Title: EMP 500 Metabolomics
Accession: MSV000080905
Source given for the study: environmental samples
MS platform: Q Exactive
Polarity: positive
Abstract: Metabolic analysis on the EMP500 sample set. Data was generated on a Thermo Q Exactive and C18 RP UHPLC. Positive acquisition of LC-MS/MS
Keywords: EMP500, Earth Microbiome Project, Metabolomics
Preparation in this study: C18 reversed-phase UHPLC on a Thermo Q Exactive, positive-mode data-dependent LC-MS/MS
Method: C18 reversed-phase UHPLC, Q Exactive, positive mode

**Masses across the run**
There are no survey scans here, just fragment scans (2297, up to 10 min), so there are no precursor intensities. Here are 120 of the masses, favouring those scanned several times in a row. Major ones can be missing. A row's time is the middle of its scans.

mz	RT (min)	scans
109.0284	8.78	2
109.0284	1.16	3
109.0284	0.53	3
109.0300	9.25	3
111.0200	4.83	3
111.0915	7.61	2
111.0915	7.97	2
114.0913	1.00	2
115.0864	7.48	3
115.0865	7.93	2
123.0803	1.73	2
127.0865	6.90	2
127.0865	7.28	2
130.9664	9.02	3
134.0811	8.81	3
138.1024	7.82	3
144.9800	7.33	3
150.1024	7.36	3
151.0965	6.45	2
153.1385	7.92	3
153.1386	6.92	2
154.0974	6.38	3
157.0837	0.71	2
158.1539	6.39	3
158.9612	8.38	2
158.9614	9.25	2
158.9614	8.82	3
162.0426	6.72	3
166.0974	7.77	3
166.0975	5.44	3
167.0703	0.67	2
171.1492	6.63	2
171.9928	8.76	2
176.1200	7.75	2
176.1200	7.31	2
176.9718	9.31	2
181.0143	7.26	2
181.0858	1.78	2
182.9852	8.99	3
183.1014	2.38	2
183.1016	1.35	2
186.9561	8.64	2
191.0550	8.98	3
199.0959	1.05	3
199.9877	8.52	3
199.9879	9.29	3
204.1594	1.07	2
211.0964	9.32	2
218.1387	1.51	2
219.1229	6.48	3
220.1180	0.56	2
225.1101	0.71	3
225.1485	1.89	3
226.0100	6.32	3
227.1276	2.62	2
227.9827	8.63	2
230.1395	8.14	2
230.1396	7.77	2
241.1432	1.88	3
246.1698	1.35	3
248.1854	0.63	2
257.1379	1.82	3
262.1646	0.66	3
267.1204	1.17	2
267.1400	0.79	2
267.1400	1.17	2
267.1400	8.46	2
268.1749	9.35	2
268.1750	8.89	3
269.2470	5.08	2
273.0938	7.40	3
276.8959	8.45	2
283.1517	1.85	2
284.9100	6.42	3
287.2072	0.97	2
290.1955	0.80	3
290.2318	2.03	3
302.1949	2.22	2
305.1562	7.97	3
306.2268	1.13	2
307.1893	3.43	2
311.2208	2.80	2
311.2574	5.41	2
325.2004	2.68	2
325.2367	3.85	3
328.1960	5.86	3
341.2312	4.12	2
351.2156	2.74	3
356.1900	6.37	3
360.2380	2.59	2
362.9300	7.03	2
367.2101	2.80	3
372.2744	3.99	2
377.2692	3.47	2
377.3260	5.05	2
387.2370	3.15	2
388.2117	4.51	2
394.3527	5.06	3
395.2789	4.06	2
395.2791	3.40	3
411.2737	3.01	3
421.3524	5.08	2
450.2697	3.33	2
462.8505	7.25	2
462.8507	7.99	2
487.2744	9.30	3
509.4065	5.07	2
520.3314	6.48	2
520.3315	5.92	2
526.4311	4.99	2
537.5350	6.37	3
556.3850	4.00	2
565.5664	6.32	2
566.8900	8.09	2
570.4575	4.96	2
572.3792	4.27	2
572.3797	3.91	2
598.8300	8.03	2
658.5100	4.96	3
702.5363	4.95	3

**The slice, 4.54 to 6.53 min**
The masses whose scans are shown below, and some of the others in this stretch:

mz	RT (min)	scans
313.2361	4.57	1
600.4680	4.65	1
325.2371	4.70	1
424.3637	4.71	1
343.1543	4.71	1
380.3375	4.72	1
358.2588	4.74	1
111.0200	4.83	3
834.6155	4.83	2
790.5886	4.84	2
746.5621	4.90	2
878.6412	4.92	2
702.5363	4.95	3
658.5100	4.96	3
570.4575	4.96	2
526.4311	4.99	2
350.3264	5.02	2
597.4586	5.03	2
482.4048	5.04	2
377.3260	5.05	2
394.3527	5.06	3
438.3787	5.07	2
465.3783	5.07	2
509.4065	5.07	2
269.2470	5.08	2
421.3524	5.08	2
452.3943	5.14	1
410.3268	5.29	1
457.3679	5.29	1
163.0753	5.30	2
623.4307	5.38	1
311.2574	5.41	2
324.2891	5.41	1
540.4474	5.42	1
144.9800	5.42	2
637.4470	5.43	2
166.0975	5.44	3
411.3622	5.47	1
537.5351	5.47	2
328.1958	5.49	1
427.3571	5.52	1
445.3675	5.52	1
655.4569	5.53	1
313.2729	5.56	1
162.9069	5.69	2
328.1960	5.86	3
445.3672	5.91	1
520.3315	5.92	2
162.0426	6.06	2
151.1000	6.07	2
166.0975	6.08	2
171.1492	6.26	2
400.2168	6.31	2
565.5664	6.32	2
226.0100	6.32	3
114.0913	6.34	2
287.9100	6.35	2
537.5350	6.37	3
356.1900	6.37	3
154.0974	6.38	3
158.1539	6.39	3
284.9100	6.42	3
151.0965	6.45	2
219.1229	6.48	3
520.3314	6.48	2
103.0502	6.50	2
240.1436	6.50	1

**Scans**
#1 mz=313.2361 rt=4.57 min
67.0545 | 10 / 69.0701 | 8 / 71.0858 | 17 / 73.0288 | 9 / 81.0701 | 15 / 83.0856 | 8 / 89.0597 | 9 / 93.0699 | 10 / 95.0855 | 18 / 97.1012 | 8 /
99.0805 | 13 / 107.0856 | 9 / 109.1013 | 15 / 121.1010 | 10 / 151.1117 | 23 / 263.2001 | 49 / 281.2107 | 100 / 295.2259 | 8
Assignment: Ion C18H33O4+, likely [M+H]+ of C18H32O4; structure open. Confidence 0.73.
Peak assignments:
295.2259 C18H31O3+ (H2O lost)
281.2107 C17H29O3+ (CH4O lost)
263.2001 C17H27O2+
151.1117 C10H15O+
121.1010 C9H13+
109.1013 C8H13+
107.0856 C8H11+
99.0805 C6H11O+
97.1012 C7H13+
95.0855 C7H11+
93.0699 C7H9+
83.0856 C6H11+
81.0701 C6H9+
73.0288 C3H5O2+
71.0858 C5H11+
69.0701 C5H9+
67.0545 C5H7+

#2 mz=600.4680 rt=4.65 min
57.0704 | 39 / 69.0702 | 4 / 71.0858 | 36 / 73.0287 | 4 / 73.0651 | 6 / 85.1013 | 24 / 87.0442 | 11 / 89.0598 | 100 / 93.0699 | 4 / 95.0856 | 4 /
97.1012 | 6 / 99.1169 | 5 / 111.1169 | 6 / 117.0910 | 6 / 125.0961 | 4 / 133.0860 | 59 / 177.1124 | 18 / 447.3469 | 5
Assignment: [M+NH4]+, C30H62O10, CCCCCCCCCCCCOCCOCCOCCOCCOCCOCCOCCOCCOCCO, Polidocanol [level 2] Chain isomers are possible.
Peak assignments:
177.1124 C8H17O4+
133.0860 C6H13O3+
117.0910 C6H13O2+
111.1169 C8H15+
99.1169 C7H15+
97.1012 C7H13+
89.0598 C4H9O2+
87.0442 C4H7O2+
85.1013 C6H13+
73.0651 C4H9O+
71.0858 C5H11+
69.0702 C5H9+
57.0704 C4H9+

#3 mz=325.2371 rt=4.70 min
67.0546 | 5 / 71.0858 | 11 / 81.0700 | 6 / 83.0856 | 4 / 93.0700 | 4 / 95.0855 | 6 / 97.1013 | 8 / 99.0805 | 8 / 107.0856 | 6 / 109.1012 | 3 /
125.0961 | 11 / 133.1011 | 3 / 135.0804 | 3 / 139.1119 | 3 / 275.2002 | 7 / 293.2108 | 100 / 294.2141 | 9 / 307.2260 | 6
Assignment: A weak lead: FA 18:3;O2 methyl ester, C19H32O4, [M+H]+. Confidence 0.66.
Peak assignments:
307.2260 C19H31O3+ (H2O lost)
293.2108 C18H29O3+ (CH4O lost)
275.2002 C18H27O2+
125.0961 C8H13O+
107.0856 C8H11+
99.0805 C6H11O+
97.1013 C7H13+
95.0855 C7H11+
93.0700 C7H9+
81.0700 C6H9+
71.0858 C5H11+
67.0546 C5H7+

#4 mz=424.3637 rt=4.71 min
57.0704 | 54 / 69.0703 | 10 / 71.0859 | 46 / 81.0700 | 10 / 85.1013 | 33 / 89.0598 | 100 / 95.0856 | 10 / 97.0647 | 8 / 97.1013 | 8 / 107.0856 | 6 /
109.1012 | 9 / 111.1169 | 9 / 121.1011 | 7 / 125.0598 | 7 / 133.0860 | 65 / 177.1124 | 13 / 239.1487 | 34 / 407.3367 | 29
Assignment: [M+NH4]+ of C22H46O6; a weak lead is Laureth-5, CCCCCCCCCCCCOCCOCCOCCOCCOCCO or something close to it. Confidence 0.67.
Peak assignments:
407.3367 C22H47O6+ (NH3 lost)
239.1487 C10H23O6+
125.0598 C7H9O2+
121.1011 C9H13+
111.1169 C8H15+
109.1012 C8H13+
107.0856 C8H11+
97.1013 C7H13+
97.0647 C6H9O+
95.0856 C7H11+
85.1013 C6H13+
81.0700 C6H9+
71.0859 C5H11+
69.0703 C5H9+
57.0704 C4H9+

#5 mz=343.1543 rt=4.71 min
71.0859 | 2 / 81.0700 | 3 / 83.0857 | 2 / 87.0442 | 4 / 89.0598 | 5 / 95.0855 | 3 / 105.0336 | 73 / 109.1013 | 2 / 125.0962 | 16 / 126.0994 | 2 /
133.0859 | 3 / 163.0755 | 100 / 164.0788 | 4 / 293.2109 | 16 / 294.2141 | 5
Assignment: Tentatively Di(propylene glycol) dibenzoate, CC(COCC(C)OC(=O)c1ccccc1)OC(=O)c1ccccc1 (C20H22O5, [M+H]+). Confidence 0.58. Likely class: Benzene and substituted derivatives.
Peak assignments:
163.0755 C10H11O2+
125.0962 C8H13O+
105.0336 C7H5O+
87.0442 C4H7O2+
Candidates for C20H22O5 [M+H]+, with the chance of each:
Di(propylene glycol) dibenzoate, CC(COCC(C)OC(=O)c1ccccc1)OC(=O)c1ccccc1 58%
2-(2-benzoyloxypropoxy)propyl benzoate, CC(COC(=O)c1ccccc1)OCC(C)OC(=O)c1ccccc1 11%
3-(3-benzoyloxypropoxy)propyl benzoate, O=C(OCCCOCCCOC(=O)c1ccccc1)c1ccccc1 10%
2-(1-benzoyloxypropan-2-yloxy)propyl benzoate, CC(COC(=O)c1ccccc1)OC(C)COC(=O)c1ccccc1 9%
not listed 12%

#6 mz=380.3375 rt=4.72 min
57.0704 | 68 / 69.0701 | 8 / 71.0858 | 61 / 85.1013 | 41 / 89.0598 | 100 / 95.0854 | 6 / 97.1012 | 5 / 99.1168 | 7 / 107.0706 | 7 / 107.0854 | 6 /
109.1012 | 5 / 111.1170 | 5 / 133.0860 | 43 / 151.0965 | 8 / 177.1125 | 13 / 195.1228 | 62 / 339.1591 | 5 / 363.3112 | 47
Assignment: [M+NH4]+ of C20H42O5; probably 3,6,9,12-Tetraoxatetracosan-1-ol, CCCCCCCCCCCCOCCOCCOCCOCCO or a near isomer. Confidence 0.78. Likely class: Organooxygen compounds.
Peak assignments:
363.3112 C20H43O5+ (NH3 lost)
195.1228 C8H19O5+
151.0965 C6H15O4+
111.1170 C8H15+
109.1012 C8H13+
107.0854 C8H11+
107.0706 C4H11O3+
99.1168 C7H15+
97.1012 C7H13+
95.0854 C7H11+
85.1013 C6H13+
71.0858 C5H11+
69.0701 C5H9+
57.0704 C4H9+

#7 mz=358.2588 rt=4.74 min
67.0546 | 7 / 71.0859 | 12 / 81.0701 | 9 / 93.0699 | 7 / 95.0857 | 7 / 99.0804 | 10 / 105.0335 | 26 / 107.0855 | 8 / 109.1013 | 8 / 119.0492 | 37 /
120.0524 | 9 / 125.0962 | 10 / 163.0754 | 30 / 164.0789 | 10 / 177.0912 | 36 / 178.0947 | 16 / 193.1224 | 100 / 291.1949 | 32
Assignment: Ion C19H36NO5+, likely [M+NH4]+ of C19H32O5; structure open. Confidence 0.92.
Peak assignments:
291.1949 C18H27O3+
193.1224 C12H17O2+
177.0912 C11H13O2+
163.0754 C10H11O2+
125.0962 C8H13O+
119.0492 C8H7O+
109.1013 C8H13+
107.0855 C8H11+
105.0335 C7H5O+
99.0804 C6H11O+
95.0857 C7H11+
93.0699 C7H9+
81.0701 C6H9+
71.0859 C5H11+
67.0546 C5H7+

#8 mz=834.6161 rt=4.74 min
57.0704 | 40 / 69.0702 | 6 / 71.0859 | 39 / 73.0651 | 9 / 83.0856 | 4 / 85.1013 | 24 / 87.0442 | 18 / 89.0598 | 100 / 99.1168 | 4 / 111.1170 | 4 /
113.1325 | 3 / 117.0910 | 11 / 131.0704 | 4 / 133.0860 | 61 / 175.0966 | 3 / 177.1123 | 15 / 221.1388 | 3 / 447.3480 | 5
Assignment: Ion C41H88NO15+, likely [M+NH4]+ of C41H84O15; structure open. Confidence 0.83.
Peak assignments:
447.3480 C28H47O4+
177.1123 C8H17O4+
133.0860 C6H13O3+
131.0704 C6H11O3+
117.0910 C6H13O2+
89.0598 C4H9O2+
87.0442 C4H7O2+
85.1013 C6H13+
73.0651 C4H9O+
71.0859 C5H11+
69.0702 C5H9+
57.0704 C4H9+
Candidates for C41H84O15 [M+NH4]+, with the chance of each:
CCCCCCCCCCCCCOCCOCCOCCOCCOCCOCCOCCOCCOCCOCCOCCOCCOCCOCCO 28%
CC(C)CCCCCCCCCCOCCOCCOCCOCCOCCOCCOCCOCCOCCOCCOCCOCCOCCOCCO 6%
not listed 66%

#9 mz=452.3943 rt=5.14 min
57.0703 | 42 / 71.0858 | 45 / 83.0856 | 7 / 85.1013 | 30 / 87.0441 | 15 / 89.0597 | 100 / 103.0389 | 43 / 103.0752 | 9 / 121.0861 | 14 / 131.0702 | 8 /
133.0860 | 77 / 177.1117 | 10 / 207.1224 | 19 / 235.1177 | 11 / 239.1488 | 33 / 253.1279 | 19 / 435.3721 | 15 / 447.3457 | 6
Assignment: Ion C24H54NO6+, likely [M+NH4]+ of C24H50O6; structure open. Confidence 0.93.
Peak assignments:
239.1488 C10H23O6+
207.1224 C9H19O5+
131.0702 C6H11O3+
121.0861 C5H13O3+
103.0752 C5H11O2+
103.0389 C4H7O3+
87.0441 C4H7O2+
85.1013 C6H13+
83.0856 C6H11+
71.0858 C5H11+
57.0703 C4H9+
Candidates for C24H50O6 [M+NH4]+, with the chance of each:
CCCCCCCCCCCCCCOCCOCCOCCOCCOCCO 49%
not listed 51%

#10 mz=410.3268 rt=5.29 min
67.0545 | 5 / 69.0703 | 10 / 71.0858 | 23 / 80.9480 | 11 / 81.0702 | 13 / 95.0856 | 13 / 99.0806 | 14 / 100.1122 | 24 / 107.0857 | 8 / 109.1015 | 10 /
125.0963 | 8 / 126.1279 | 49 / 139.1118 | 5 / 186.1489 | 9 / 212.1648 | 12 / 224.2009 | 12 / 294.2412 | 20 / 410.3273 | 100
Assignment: Ion formula C24H44NO4+; adduct and structure open. Confidence 0.97.
Peak assignments:
410.3273 C24H44NO4+ precursor
224.2009 C14H26NO+
212.1648 C12H22NO2+
186.1489 C10H20NO2+
139.1118 C9H15O+
126.1279 C8H16N+
125.0963 C8H13O+
109.1015 C8H13+
107.0857 C8H11+
100.1122 C6H14N+
99.0806 C6H11O+
95.0856 C7H11+
81.0702 C6H9+
71.0858 C5H11+
69.0703 C5H9+
67.0545 C5H7+

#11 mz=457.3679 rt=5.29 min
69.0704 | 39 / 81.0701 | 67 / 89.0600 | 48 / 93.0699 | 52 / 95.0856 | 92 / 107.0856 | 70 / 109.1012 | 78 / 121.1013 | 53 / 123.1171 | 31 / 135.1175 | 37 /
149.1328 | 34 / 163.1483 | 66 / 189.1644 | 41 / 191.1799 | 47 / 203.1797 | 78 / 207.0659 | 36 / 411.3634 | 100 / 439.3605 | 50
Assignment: Ion C30H49O3+, likely [M+H]+ of C30H48O3; structure open. Confidence 0.93. Likely class: Prenol lipids.
Peak assignments:
411.3634 C29H47O+ (CH2O2 lost)
203.1797 C15H23+
191.1799 C14H23+
189.1644 C14H21+
163.1483 C12H19+
149.1328 C11H17+
135.1175 C10H15+
123.1171 C9H15+
121.1013 C9H13+
109.1012 C8H13+
107.0856 C8H11+
95.0856 C7H11+
93.0699 C7H9+
81.0701 C6H9+
69.0704 C5H9+

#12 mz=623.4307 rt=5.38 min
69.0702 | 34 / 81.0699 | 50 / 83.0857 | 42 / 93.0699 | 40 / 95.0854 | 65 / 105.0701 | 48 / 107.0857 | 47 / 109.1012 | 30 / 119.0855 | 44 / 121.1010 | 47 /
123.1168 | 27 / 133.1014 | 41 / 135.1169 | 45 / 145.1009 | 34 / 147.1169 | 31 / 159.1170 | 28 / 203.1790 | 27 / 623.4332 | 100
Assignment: Ion formula C39H59O6+; adduct and structure open. Confidence 0.97.
Peak assignments:
623.4332 C39H59O6+ precursor
203.1790 C15H23+
159.1170 C12H15+
147.1169 C11H15+
145.1009 C11H13+
135.1169 C10H15+
133.1014 C10H13+
123.1168 C9H15+
121.1010 C9H13+
119.0855 C9H11+
109.1012 C8H13+
107.0857 C8H11+
105.0701 C8H9+
95.0854 C7H11+
93.0699 C7H9+
83.0857 C6H11+
81.0699 C6H9+
69.0702 C5H9+

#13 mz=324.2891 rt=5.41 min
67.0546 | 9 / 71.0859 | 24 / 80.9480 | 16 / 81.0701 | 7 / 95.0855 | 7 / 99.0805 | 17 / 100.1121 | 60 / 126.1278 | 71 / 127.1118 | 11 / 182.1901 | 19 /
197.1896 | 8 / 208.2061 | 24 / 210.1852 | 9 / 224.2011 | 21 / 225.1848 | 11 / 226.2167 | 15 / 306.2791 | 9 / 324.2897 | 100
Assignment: Ion formula C20H38NO2+; adduct and structure open. Confidence 1.00.
Peak assignments:
324.2897 C20H38NO2+ precursor
306.2791 C20H36NO+ (H2O lost)
226.2167 C14H28NO+ (C6H10O lost)
225.1848 C14H25O2+ (C6H13N lost)
224.2011 C14H26NO+
210.1852 C13H24NO+
208.2061 C14H26N+
197.1896 C13H25O+
182.1901 C12H24N+
127.1118 C8H15O+
126.1278 C8H16N+
100.1121 C6H14N+
99.0805 C6H11O+
95.0855 C7H11+
81.0701 C6H9+
71.0859 C5H11+
67.0546 C5H7+

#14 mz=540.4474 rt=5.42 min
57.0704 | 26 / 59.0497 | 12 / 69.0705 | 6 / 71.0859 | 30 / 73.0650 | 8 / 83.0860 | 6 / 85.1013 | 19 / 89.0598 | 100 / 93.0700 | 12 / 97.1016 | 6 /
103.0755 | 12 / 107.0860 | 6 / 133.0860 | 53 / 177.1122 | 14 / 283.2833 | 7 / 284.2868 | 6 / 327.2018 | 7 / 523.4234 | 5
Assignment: Ion C28H62NO8+, likely [M+NH4]+ of C28H58O8; structure open. Confidence 0.96.
Peak assignments:
327.2018 C14H31O8+
107.0860 C8H11+
103.0755 C5H11O2+
97.1016 C7H13+
93.0700 C7H9+
85.1013 C6H13+
83.0860 C6H11+
73.0650 C4H9O+
71.0859 C5H11+
69.0705 C5H9+
59.0497 C3H7O+
57.0704 C4H9+
Candidates for C28H58O8 [M+NH4]+, with the chance of each:
CCCCCCCCCCCCCCOCCOCCOCCOCCOCCOCCOCCO 48%
not listed 52%

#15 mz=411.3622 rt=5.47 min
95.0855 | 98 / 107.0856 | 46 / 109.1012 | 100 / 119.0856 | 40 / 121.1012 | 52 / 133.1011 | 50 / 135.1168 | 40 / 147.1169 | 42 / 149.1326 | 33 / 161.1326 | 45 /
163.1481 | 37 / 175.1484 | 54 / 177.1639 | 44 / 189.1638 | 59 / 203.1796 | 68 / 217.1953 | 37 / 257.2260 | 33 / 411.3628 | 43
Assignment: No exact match. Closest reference: Beta-Boswellic acid, CC1CCC2(C)CCC3(C)C(=CCC4C5(C)CCC(O)C(C)(C(=O)O)C5CCC43C)C2C1C ([M+H-H2O]+ 439.3571), shifted by -27.9949 (-CO). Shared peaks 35, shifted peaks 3. Ion formula C29H47O+. Treat the relationship as a lead only.
Peak assignments:
411.3628 C29H47O+ precursor
217.1953 C16H25+
203.1796 C15H23+
189.1638 C14H21+
177.1639 C13H21+
175.1484 C13H19+
163.1481 C12H19+
161.1326 C12H17+
149.1326 C11H17+
147.1169 C11H15+
135.1168 C10H15+
133.1011 C10H13+
121.1012 C9H13+
119.0856 C9H11+
109.1012 C8H13+
107.0856 C8H11+
95.0855 C7H11+

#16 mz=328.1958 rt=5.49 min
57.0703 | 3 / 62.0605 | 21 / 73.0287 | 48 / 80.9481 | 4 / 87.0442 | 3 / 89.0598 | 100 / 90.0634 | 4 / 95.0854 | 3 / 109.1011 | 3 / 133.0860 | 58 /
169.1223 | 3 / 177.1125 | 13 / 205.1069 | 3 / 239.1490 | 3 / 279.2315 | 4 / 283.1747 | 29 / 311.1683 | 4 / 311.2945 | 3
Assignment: Ion formula C13H30NO8+; adduct and structure open. Confidence 0.99.
Peak assignments:
283.1747 C12H27O7+ (CH3NO lost)
177.1125 C8H17O4+
133.0860 C6H13O3+
89.0598 C4H9O2+
73.0287 C3H5O2+

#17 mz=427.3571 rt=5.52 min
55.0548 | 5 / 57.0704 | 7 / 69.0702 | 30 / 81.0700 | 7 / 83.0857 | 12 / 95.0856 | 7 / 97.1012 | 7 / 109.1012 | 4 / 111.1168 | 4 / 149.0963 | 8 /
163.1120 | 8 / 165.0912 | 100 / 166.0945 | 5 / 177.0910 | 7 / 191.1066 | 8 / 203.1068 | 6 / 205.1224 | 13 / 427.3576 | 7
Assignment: Ion formula C29H47O2+; adduct and structure open. Confidence 0.99. Likely class: Prenol lipids.
Peak assignments:
427.3576 C29H47O2+ precursor
205.1224 C13H17O2+
203.1068 C13H15O2+
191.1066 C12H15O2+
177.0910 C11H13O2+
165.0912 C10H13O2+
163.1120 C11H15O+
149.0963 C10H13O+
111.1168 C8H15+
109.1012 C8H13+
97.1012 C7H13+
95.0856 C7H11+
83.0857 C6H11+
81.0700 C6H9+
69.0702 C5H9+
57.0704 C4H9+
55.0548 C4H7+

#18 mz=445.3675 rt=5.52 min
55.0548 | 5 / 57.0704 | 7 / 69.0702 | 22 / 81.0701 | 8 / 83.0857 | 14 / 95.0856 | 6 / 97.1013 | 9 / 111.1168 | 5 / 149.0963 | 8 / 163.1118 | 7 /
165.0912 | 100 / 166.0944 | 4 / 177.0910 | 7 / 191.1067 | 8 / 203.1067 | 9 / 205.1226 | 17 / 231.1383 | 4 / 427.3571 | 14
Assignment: Ion formula C29H49O3+; adduct and structure open. Confidence 1.00. Likely class: Prenol lipids.
Peak assignments:
427.3571 C29H47O2+ (H2O lost)
231.1383 C15H19O2+
205.1226 C13H17O2+
203.1067 C13H15O2+
191.1067 C12H15O2+
177.0910 C11H13O2+
165.0912 C10H13O2+
163.1118 C11H15O+
149.0963 C10H13O+
111.1168 C8H15+
97.1013 C7H13+
95.0856 C7H11+
83.0857 C6H11+
81.0701 C6H9+
69.0702 C5H9+
57.0704 C4H9+
55.0548 C4H7+

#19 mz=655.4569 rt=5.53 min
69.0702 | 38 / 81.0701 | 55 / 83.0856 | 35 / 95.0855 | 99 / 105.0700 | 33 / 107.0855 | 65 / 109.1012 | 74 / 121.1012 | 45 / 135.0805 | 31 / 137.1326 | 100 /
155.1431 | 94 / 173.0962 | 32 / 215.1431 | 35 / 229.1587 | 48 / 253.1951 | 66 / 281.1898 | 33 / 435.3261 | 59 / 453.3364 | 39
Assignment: Ion formula probably C40H63O7+. Confidence 0.79.
Peak assignments:
453.3364 C30H45O3+
435.3261 C30H43O2+
281.1898 C20H25O+
253.1951 C19H25+
229.1587 C16H21O+
215.1431 C15H19O+
173.0962 C12H13O+
155.1431 C10H19O+
137.1326 C10H17+
135.0805 C9H11O+
121.1012 C9H13+
109.1012 C8H13+
107.0855 C8H11+
105.0700 C8H9+
95.0855 C7H11+
83.0856 C6H11+
81.0701 C6H9+
69.0702 C5H9+

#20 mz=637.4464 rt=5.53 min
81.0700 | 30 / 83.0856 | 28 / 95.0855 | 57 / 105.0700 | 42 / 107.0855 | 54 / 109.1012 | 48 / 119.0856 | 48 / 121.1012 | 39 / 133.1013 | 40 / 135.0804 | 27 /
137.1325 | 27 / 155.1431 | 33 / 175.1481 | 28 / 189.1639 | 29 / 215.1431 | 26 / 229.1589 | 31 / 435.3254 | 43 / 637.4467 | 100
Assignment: Ion formula probably C40H61O6+. Confidence 0.56.
Peak assignments:
637.4467 C40H61O6+ precursor
435.3254 C30H43O2+
229.1589 C16H21O+
215.1431 C15H19O+
189.1639 C14H21+
175.1481 C13H19+
155.1431 C10H19O+
137.1325 C10H17+
135.0804 C9H11O+
133.1013 C10H13+
121.1012 C9H13+
119.0856 C9H11+
109.1012 C8H13+
107.0855 C8H11+
105.0700 C8H9+
95.0855 C7H11+
83.0856 C6H11+
81.0700 C6H9+

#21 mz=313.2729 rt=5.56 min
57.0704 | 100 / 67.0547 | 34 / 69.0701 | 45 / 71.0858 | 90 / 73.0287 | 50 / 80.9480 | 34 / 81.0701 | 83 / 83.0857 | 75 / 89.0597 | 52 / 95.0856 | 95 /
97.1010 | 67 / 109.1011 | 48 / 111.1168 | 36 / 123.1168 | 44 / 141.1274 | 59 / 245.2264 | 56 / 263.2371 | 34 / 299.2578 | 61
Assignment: Level 3: related to the [M+H-H2O]+ ion of 9,10-Dihydroxystearic acid, CCCCCCCCC(O)C(O)CCCCCCCC(=O)O, with +CH2 (+14.0157 Da). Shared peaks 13, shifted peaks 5. Ion formula C19H37O3+. The formula is firmer than the structure.
Peak assignments:
299.2578 C18H35O3+ (CH2 lost)
263.2371 C18H31O+
245.2264 C18H29+
141.1274 C9H17O+
123.1168 C9H15+
111.1168 C8H15+
109.1011 C8H13+
97.1010 C7H13+
95.0856 C7H11+
83.0857 C6H11+
81.0701 C6H9+
71.0858 C5H11+
69.0701 C5H9+
67.0547 C5H7+
57.0704 C4H9+

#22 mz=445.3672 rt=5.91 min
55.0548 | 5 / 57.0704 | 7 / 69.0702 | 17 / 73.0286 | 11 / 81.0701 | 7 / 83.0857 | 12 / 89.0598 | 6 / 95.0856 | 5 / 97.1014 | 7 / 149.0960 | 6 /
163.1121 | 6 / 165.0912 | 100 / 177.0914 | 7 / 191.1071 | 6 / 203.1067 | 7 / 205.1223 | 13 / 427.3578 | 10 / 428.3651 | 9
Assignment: Ion formula C29H49O3+; adduct and structure open. Confidence 1.00. Likely class: Prenol lipids.
Peak assignments:
427.3578 C29H47O2+ (H2O lost)
205.1223 C13H17O2+
203.1067 C13H15O2+
191.1071 C12H15O2+
177.0914 C11H13O2+
165.0912 C10H13O2+
163.1121 C11H15O+
149.0960 C10H13O+
97.1014 C7H13+
95.0856 C7H11+
83.0857 C6H11+
81.0701 C6H9+
73.0286 C3H5O2+
69.0702 C5H9+
57.0704 C4H9+
55.0548 C4H7+

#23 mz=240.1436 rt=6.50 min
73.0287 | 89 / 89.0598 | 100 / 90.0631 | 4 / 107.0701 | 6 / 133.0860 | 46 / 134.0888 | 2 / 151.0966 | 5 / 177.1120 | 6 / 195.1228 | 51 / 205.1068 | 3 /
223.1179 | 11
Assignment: Ion formula C9H22NO6+; adduct and structure open. Confidence 1.00. Likely class: Carboxylic acids and derivatives.
Peak assignments:
223.1179 C9H19O6+ (NH3 lost)
195.1228 C8H19O5+ (CH3NO lost)
177.1120 C8H17O4+ (CH5NO2 lost)
151.0966 C6H15O4+ (C3H7NO2 lost)
133.0860 C6H13O3+
107.0701 C4H11O3+
89.0598 C4H9O2+
73.0287 C3H5O2+

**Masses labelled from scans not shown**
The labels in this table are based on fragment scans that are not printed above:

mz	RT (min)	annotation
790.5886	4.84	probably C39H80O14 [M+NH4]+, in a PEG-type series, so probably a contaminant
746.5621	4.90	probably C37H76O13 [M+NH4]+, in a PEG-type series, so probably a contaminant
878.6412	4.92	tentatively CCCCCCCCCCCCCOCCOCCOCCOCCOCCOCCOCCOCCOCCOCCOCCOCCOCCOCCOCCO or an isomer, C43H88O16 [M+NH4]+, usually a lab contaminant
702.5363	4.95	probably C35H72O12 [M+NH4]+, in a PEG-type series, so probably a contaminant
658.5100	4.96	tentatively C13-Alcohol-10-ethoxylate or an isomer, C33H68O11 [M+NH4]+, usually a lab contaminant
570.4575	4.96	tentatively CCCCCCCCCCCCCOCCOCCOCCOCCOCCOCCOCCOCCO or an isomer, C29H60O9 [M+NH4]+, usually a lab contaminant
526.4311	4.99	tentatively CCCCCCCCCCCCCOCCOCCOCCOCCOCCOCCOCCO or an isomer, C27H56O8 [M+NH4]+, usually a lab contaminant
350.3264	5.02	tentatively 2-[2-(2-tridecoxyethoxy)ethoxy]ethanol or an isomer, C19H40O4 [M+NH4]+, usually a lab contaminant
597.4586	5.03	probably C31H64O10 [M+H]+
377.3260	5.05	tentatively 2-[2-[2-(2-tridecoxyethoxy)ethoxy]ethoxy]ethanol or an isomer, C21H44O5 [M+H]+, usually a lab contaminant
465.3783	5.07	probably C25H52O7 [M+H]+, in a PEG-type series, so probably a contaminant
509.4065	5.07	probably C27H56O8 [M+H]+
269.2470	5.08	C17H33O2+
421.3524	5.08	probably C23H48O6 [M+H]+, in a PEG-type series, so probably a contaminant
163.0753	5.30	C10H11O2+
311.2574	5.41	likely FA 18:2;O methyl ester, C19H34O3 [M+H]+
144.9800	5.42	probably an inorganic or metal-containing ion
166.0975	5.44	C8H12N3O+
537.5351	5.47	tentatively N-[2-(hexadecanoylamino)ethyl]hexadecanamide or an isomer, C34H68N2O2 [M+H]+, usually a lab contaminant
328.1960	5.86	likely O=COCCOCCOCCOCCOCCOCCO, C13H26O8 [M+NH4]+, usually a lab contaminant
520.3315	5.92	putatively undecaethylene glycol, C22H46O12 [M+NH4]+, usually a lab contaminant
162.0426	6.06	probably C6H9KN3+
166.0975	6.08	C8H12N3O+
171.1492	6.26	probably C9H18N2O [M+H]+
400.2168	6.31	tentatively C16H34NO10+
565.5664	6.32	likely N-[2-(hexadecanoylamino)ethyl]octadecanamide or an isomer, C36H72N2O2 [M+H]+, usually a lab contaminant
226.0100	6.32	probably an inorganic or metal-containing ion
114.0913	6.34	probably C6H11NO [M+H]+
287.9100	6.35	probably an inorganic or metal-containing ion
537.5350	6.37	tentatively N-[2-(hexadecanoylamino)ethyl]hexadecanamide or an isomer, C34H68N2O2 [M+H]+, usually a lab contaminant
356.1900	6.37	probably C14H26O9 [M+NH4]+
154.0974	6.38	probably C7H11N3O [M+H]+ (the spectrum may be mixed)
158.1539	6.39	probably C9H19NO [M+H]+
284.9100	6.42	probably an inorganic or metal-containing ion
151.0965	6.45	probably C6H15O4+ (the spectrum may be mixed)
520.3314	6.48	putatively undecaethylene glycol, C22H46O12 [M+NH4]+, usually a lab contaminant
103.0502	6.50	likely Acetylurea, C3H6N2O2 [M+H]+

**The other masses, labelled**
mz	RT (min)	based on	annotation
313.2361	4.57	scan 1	probably C18H32O4 [M+H]+
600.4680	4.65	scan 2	putatively Polidocanol or an isomer, C30H62O10 [M+NH4]+, usually a lab contaminant
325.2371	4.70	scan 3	tentatively FA 18:3;O2 methyl ester, C19H32O4 [M+H]+
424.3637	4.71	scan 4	tentatively Laureth-5 or an isomer, C22H46O6 [M+NH4]+, usually a lab contaminant
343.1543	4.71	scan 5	tentatively Di(propylene glycol) dibenzoate, C20H22O5 [M+H]+, usually a lab contaminant
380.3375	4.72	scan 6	likely 3,6,9,12-Tetraoxatetracosan-1-ol or an isomer, C20H42O5 [M+NH4]+, usually a lab contaminant
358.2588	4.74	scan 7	probably C19H32O5 [M+NH4]+
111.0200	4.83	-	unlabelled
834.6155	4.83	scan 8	probably C41H84O15 [M+NH4]+, in a PEG-type series, so probably a contaminant
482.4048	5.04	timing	probably [M+NH4]+ of the molecule that gives 465.3783 (C25H52O7), in a PEG-type series, so probably a contaminant
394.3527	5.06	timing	probably [M+NH4]+ of the molecule that gives 377.3260 (C21H44O5), usually a lab contaminant
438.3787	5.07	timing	probably [M+NH4]+ of the molecule that gives 421.3524 (C23H48O6), in a PEG-type series, so probably a contaminant
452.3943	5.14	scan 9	probably C24H50O6 [M+NH4]+
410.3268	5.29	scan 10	C24H44NO4+
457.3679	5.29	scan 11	probably C30H48O3 [M+H]+
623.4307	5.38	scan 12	C39H59O6+
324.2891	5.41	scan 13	C20H38NO2+
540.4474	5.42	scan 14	probably C28H58O8 [M+NH4]+
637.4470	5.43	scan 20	tentatively C40H61O6+
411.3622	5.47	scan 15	C29H47O+
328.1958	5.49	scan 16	C13H30NO8+
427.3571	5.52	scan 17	C29H47O2+
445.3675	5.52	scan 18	C29H49O3+
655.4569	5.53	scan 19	tentatively C40H63O7+
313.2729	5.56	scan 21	C19H37O3+
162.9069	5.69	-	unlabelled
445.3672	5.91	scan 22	C29H49O3+
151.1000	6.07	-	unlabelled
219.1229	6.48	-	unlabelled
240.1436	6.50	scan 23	C9H22NO6+

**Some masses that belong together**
- At 5.05 min, 2 masses probably come from one molecule, tentatively 2-[2-[2-(2-tridecoxyethoxy)ethoxy]ethoxy]ethanol or an isomer (C21H44O5), usually a lab contaminant: 377.3260 [M+H]+ and 394.3527 [M+NH4]+.
- At 5.07 min, 2 masses probably come from one molecule, C25H52O7, in a PEG-type series, so probably a contaminant: 465.3783 [M+H]+ and 482.4048 [M+NH4]+.
- At 5.08 min, 2 masses probably come from one molecule, C23H48O6, in a PEG-type series, so probably a contaminant: 421.3524 [M+H]+ and 438.3787 [M+NH4]+.